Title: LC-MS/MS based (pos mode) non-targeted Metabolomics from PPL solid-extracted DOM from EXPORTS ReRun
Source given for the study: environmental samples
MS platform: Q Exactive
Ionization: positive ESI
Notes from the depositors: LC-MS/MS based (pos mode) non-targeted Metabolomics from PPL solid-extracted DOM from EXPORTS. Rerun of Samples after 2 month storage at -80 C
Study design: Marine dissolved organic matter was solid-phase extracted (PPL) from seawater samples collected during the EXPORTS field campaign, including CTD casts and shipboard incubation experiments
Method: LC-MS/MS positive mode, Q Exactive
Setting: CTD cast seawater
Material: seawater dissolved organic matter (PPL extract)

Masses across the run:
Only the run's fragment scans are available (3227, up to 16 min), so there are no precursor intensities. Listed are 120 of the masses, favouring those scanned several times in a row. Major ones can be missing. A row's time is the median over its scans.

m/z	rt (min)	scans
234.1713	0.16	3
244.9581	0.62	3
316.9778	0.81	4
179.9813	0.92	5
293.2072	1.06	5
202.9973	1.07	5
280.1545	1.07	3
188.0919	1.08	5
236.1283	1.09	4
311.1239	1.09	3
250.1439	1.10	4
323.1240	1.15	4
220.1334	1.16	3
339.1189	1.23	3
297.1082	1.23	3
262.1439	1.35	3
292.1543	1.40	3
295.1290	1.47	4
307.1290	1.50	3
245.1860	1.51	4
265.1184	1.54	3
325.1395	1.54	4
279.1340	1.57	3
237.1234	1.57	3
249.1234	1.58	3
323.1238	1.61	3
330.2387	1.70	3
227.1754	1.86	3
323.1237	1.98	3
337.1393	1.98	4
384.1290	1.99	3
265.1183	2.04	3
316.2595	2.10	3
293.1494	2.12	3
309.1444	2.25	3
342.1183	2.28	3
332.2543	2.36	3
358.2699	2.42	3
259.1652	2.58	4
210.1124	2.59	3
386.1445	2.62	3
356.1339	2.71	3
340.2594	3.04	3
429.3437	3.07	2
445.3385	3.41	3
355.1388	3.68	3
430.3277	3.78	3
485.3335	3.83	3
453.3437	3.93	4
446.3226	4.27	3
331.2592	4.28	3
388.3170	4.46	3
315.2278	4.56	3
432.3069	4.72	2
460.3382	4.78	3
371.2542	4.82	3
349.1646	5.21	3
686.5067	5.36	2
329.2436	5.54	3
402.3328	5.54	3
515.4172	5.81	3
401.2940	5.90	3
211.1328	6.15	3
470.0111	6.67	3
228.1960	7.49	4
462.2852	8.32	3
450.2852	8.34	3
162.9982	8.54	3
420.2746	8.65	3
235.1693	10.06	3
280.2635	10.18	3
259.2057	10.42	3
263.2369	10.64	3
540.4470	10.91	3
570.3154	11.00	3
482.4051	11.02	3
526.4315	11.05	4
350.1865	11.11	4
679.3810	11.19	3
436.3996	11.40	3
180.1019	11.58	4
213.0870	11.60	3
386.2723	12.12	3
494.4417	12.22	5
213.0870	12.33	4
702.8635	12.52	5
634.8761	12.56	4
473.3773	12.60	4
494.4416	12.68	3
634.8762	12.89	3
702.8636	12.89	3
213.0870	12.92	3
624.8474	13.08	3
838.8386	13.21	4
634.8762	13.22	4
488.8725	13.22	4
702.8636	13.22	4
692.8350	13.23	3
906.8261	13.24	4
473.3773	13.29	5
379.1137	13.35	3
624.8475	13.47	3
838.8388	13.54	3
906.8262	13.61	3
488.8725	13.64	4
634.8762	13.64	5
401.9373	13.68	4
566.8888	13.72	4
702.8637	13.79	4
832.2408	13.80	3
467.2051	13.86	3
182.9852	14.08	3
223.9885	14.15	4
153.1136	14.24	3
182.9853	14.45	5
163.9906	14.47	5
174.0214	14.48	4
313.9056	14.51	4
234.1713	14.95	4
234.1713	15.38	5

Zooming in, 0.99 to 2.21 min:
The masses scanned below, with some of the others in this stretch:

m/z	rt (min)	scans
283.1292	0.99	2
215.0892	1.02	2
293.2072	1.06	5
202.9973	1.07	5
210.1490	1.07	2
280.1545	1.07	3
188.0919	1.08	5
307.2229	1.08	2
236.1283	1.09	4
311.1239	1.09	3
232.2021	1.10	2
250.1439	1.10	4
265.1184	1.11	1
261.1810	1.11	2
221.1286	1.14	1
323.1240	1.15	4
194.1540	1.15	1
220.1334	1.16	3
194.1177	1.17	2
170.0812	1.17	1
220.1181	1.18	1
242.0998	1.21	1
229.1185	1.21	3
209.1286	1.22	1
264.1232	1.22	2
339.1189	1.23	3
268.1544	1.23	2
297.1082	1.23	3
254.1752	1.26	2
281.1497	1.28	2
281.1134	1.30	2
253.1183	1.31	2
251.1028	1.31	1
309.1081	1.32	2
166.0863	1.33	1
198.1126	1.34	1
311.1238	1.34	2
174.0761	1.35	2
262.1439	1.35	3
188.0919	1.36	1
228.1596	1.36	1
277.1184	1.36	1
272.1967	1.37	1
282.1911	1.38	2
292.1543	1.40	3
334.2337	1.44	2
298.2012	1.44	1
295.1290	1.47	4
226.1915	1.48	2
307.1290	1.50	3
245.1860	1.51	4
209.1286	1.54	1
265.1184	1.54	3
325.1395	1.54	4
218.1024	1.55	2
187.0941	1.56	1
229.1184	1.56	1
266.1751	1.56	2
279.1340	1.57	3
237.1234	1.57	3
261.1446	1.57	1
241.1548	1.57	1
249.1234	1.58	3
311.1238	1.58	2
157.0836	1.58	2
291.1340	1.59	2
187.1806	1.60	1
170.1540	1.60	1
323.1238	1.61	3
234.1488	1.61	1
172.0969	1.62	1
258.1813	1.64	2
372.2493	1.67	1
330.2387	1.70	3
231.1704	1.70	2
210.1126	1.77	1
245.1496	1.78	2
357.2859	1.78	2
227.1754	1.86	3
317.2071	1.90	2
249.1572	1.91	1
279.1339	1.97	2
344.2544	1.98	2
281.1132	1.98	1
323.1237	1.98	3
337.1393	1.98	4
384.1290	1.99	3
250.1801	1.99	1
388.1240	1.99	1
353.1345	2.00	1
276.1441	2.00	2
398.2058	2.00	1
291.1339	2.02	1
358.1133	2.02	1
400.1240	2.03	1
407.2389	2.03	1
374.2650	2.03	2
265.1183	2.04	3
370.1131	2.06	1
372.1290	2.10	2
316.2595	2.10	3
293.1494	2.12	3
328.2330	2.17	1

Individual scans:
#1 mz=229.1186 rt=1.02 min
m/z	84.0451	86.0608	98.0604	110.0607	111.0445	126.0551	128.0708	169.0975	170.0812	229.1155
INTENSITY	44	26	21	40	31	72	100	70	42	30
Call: Ion formula C10H17N2O4+; adduct and structure open. Estimated probability 1.00.

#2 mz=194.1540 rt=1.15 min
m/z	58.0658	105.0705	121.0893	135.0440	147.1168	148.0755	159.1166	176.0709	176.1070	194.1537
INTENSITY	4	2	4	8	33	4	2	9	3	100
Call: Ion formula C12H20NO+; adduct and structure open. Estimated probability 0.91.

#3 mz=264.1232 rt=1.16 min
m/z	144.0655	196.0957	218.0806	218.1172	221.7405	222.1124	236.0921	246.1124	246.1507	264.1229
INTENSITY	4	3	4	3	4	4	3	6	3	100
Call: Ion formula C14H18NO4+; adduct and structure open. Estimated probability 0.97.

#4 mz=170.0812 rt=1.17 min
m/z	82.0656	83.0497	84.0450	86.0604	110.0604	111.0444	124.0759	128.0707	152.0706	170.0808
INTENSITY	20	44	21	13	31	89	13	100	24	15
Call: Ion formula C8H12NO3+; adduct and structure open. May be an in-source fragment. Estimated probability 1.00.

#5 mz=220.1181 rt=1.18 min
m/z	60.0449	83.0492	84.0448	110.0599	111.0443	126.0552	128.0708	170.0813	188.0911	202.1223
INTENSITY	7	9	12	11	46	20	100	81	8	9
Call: Likely formula C9H17NO5 ([M+H]+, ion C9H18NO5+). Estimated probability 0.96. Class: Organooxygen compounds.

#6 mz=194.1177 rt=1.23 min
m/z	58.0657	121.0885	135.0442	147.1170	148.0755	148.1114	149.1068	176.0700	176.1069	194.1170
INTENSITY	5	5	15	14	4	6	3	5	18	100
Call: Ion formula C11H16NO2+; adduct and structure open. Estimated probability 1.00.

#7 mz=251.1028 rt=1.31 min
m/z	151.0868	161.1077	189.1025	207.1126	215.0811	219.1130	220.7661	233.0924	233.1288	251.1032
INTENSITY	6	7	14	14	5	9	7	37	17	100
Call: Ion formula C12H15N2O4+; adduct and structure open. Estimated probability 1.00.

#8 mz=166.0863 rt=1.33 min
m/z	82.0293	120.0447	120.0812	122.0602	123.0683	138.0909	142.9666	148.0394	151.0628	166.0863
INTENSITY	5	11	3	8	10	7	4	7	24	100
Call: Ion formula C9H12NO2+; adduct and structure open. Estimated probability 1.00.

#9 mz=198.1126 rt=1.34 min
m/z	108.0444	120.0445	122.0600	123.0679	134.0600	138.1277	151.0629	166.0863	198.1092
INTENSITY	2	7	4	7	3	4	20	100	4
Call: Likely formula C10H15NO3 ([M+H]+, ion C10H16NO3+). Estimated probability 0.97.

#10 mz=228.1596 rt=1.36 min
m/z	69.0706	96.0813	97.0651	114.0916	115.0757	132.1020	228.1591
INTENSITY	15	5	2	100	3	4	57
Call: Ion formula C12H22NO3+; adduct and structure open. Estimated probability 1.00.

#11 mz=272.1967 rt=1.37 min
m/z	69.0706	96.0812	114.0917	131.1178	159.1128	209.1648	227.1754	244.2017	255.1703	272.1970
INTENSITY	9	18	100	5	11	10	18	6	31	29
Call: Ion formula C13H26N3O3+; adduct and structure open. Estimated probability 0.95. Class: Carboxylic acids and derivatives.
Candidates for C13H25N3O3 [M+H]+, with the chance of each: 10% NC(=O)CCCCCNC(=O)CCCCCNC=O (in silico); 90% something else

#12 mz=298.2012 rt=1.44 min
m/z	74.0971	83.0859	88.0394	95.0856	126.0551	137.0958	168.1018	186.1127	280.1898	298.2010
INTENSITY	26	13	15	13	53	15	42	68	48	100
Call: Ion formula C16H28NO4+; adduct and structure open. Estimated probability 1.00.

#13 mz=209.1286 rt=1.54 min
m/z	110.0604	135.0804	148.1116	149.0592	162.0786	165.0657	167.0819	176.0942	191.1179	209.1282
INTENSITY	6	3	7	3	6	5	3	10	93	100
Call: Ion formula C11H17N2O2+; adduct and structure open. Estimated probability 0.99.

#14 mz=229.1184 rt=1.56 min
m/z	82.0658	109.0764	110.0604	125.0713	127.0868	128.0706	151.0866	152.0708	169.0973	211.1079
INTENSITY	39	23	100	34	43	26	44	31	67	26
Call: Ion formula C10H17N2O4+; adduct and structure open. Estimated probability 1.00.

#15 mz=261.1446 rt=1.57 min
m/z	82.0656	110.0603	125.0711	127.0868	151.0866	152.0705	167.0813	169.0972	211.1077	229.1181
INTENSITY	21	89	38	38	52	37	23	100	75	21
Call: Likely formula C11H20N2O5 ([M+H]+, ion C11H21N2O5+). Estimated probability 0.99. Class: Organooxygen compounds.

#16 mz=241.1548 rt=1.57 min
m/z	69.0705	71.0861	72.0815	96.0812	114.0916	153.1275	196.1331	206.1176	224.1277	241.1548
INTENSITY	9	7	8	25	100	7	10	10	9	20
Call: Ion formula C12H21N2O3+; adduct and structure open. Estimated probability 1.00.

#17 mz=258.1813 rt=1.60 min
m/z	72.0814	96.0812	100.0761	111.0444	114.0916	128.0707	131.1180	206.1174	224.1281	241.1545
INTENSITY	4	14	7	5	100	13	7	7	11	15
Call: Ion formula C12H24N3O3+; adduct and structure open. Estimated probability 1.00.

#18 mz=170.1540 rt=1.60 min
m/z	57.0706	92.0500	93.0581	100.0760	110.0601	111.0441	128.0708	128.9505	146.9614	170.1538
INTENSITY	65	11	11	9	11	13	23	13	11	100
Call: Ion formula C10H20NO+; adduct and structure open.

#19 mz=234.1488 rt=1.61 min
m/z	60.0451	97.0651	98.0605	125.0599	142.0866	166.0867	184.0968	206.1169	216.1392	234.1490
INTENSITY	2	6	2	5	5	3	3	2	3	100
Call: Ion formula C14H20NO2+; adduct and structure open. Estimated probability 0.93.

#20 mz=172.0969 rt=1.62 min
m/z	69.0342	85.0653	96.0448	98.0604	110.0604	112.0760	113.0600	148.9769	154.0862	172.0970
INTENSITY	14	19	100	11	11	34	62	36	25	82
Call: Ion formula C8H14NO3+; adduct and structure open. Estimated probability 0.99.

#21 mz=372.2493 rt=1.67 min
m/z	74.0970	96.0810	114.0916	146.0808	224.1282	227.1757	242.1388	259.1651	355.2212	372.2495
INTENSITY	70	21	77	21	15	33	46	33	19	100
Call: Likely formula C18H33N3O5 ([M+H]+, ion C18H34N3O5+). Estimated probability 0.89.

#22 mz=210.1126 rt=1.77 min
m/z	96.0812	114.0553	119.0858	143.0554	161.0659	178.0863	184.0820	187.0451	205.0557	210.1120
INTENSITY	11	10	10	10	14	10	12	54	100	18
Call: Tentative composition C11H16NO3+. Much of the strong signal is not assigned to this ion.

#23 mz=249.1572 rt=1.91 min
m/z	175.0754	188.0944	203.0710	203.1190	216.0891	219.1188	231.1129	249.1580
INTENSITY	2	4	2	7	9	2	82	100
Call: Ion formula C12H22N2NaO2+; adduct and structure open. Another ion of the same compound would help confirm this.

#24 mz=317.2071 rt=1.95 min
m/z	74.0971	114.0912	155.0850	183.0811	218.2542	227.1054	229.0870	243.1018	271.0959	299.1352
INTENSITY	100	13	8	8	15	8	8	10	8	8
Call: Tentative composition C15H29N2O5+. Estimated probability 0.59.

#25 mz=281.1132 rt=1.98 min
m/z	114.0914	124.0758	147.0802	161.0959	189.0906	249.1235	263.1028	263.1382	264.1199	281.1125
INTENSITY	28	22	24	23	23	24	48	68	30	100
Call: Precursor loses H2O to 263.1028. Tentative composition C13H17N2O5+. Estimated probability 0.58.

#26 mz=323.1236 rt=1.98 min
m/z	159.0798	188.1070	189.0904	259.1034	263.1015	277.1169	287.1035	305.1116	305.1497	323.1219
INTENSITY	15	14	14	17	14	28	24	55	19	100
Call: Precursor loses 2 H2O to 287.1035.

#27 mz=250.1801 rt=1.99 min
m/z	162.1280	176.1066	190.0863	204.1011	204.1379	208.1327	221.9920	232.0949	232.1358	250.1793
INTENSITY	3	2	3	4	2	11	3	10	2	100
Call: Precursor loses C3H6 to 208.1327, C2H6O to 204.1379. By mass alone: 162.1280 C11H16N+.

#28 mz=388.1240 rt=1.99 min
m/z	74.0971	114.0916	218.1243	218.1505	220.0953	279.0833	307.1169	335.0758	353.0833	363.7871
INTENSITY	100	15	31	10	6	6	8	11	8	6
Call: Tentative composition C16H22NO10+. Another ion of the same compound would help confirm this. Estimated probability 0.75.

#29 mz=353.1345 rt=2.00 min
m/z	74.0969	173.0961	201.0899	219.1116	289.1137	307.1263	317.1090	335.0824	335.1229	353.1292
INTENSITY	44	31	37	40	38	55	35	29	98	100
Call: By mass alone: 74.0969 C4H12N+.

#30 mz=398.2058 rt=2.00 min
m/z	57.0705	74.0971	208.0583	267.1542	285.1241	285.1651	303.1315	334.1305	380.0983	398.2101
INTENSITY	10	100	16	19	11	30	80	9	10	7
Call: By mass alone: 74.0971 C4H12N+, 57.0705 C4H9+.

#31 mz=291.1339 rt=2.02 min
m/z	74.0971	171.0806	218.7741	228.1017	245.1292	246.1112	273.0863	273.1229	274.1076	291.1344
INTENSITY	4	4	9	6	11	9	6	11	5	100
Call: Precursor loses NH3 to 274.1076, H2O to 273.1229, CH2O2 to 245.1292. Ion formula C15H19N2O4+; adduct and structure open. Estimated probability 0.97.

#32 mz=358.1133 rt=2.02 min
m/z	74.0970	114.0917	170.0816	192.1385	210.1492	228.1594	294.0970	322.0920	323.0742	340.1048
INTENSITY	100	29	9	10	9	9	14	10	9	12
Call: Precursor loses H2O to 340.1048, CH2O2 + H2O to 294.0970. Tentative composition C15H20NO9+. Estimated probability 0.79.

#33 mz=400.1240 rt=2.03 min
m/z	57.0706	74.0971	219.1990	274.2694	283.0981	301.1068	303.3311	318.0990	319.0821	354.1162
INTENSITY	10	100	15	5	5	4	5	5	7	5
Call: By mass alone: 74.0971 C4H12N+. Formula candidates: C17H22NO10+ 0.85.

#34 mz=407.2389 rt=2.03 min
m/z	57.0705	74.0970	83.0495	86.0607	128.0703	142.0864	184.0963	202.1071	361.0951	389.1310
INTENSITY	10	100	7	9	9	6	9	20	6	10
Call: Tentative composition C18H35N2O8+. Another ion of the same compound would help confirm this. Estimated probability 0.60.

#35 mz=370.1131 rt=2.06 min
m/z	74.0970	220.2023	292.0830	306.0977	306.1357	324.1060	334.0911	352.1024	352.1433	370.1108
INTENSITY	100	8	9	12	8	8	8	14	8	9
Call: Precursor loses CH2O2 + H2O to 306.0977. Likely formula C16H19NO9 ([M+H]+, ion C16H20NO9+). Estimated probability 0.80.

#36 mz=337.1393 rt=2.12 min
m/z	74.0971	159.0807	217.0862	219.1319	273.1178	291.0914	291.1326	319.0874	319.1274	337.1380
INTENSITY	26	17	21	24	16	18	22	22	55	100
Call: By mass alone: 74.0971 C4H12N+.

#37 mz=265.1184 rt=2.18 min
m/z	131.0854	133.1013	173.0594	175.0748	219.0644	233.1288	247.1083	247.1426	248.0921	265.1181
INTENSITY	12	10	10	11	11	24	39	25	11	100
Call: Precursor loses NH3 to 248.0921, H2O to 247.1083. Tentative composition C13H17N2O4+. Estimated probability 0.82.

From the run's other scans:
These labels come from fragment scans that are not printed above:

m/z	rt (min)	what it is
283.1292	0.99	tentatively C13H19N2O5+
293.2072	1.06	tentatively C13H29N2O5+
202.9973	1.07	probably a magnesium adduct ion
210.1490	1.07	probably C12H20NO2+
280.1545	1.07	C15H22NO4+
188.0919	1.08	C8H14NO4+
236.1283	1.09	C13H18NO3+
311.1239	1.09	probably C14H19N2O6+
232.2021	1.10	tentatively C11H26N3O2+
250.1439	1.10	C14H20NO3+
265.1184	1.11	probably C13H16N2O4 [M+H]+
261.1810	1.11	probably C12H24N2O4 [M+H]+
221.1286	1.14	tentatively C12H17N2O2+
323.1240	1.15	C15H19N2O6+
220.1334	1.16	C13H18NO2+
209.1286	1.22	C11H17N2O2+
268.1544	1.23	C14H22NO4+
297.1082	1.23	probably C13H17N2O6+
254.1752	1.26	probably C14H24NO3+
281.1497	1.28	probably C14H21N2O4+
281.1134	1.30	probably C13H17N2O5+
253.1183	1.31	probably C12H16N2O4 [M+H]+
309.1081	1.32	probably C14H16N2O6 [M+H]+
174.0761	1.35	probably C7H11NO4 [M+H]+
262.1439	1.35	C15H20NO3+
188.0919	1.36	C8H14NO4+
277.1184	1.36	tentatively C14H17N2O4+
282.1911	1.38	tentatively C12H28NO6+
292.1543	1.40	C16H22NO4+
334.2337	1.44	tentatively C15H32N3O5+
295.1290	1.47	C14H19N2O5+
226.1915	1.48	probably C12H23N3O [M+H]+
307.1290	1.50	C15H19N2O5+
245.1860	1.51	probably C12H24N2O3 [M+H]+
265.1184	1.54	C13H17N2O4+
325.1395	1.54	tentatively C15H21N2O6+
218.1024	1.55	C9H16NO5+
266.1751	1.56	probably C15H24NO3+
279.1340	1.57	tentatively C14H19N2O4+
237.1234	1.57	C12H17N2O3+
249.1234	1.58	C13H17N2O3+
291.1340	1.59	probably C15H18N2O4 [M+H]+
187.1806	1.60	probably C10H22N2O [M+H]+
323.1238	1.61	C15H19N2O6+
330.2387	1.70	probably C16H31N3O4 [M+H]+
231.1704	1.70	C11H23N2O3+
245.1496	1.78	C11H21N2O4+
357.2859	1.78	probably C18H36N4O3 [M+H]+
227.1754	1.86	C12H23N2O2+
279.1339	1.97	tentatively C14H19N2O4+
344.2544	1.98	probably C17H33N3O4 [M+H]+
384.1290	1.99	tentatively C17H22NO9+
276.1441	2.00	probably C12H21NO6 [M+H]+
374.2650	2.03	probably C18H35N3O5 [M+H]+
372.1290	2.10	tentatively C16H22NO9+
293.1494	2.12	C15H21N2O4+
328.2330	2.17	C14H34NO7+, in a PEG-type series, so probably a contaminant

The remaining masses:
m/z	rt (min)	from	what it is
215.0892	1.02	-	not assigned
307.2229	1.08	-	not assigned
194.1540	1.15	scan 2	C12H20NO+
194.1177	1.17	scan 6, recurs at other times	C11H16NO2+ (perhaps background, or a peak's tail)
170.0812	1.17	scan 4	C8H12NO3+
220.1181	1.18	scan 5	probably C9H17NO5 [M+H]+
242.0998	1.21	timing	probably [M+Na]+ of the molecule that gives 220.1181 (C9H17NO5)
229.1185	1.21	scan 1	C10H17N2O4+
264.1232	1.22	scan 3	C14H18NO4+
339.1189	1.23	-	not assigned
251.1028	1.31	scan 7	C12H15N2O4+
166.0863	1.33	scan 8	C9H12NO2+
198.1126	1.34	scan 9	probably C10H15NO3 [M+H]+
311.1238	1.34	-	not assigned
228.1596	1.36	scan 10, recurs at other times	C12H22NO3+ (perhaps background, or a peak's tail)
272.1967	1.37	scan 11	C13H26N3O3+
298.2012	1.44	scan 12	C16H28NO4+
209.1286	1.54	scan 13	C11H17N2O2+
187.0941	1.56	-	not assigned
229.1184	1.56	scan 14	C10H17N2O4+
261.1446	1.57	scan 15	probably C11H20N2O5 [M+H]+
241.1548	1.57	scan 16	C12H21N2O3+
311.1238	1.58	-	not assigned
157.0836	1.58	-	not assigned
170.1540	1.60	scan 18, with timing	probably [M+H-NH3]+ of the molecule that gives 187.1806 (C10H22N2O)
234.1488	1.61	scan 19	C14H20NO2+
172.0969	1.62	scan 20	C8H14NO3+
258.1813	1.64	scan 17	C12H24N3O3+
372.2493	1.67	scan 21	probably C18H33N3O5 [M+H]+
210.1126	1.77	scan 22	tentatively C11H16NO3+ (the spectrum may be mixed)
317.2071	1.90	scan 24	tentatively C15H29N2O5+
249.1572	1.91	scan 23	probably C12H22N2NaO2+
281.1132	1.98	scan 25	tentatively C13H17N2O5+
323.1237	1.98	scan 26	not assigned
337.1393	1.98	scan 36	not assigned
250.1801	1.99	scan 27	not assigned
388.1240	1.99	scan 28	tentatively C16H22NO10+
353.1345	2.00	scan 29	not assigned
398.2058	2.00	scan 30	not assigned
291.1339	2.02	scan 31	C15H19N2O4+
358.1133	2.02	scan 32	tentatively C15H20NO9+
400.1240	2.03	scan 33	not assigned
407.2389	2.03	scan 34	tentatively C18H35N2O8+
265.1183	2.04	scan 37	tentatively C13H17N2O4+
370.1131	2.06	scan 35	probably C16H19NO9 [M+H]+
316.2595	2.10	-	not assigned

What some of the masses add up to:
- At 1.18 min, 2 masses probably come from one molecule, C9H17NO5: 220.1181 [M+H]+ and 242.0998 [M+Na]+.
- At 1.60 min, 2 masses probably come from one molecule, C10H22N2O: 187.1806 [M+H]+ and 170.1540 [M+H-NH3]+.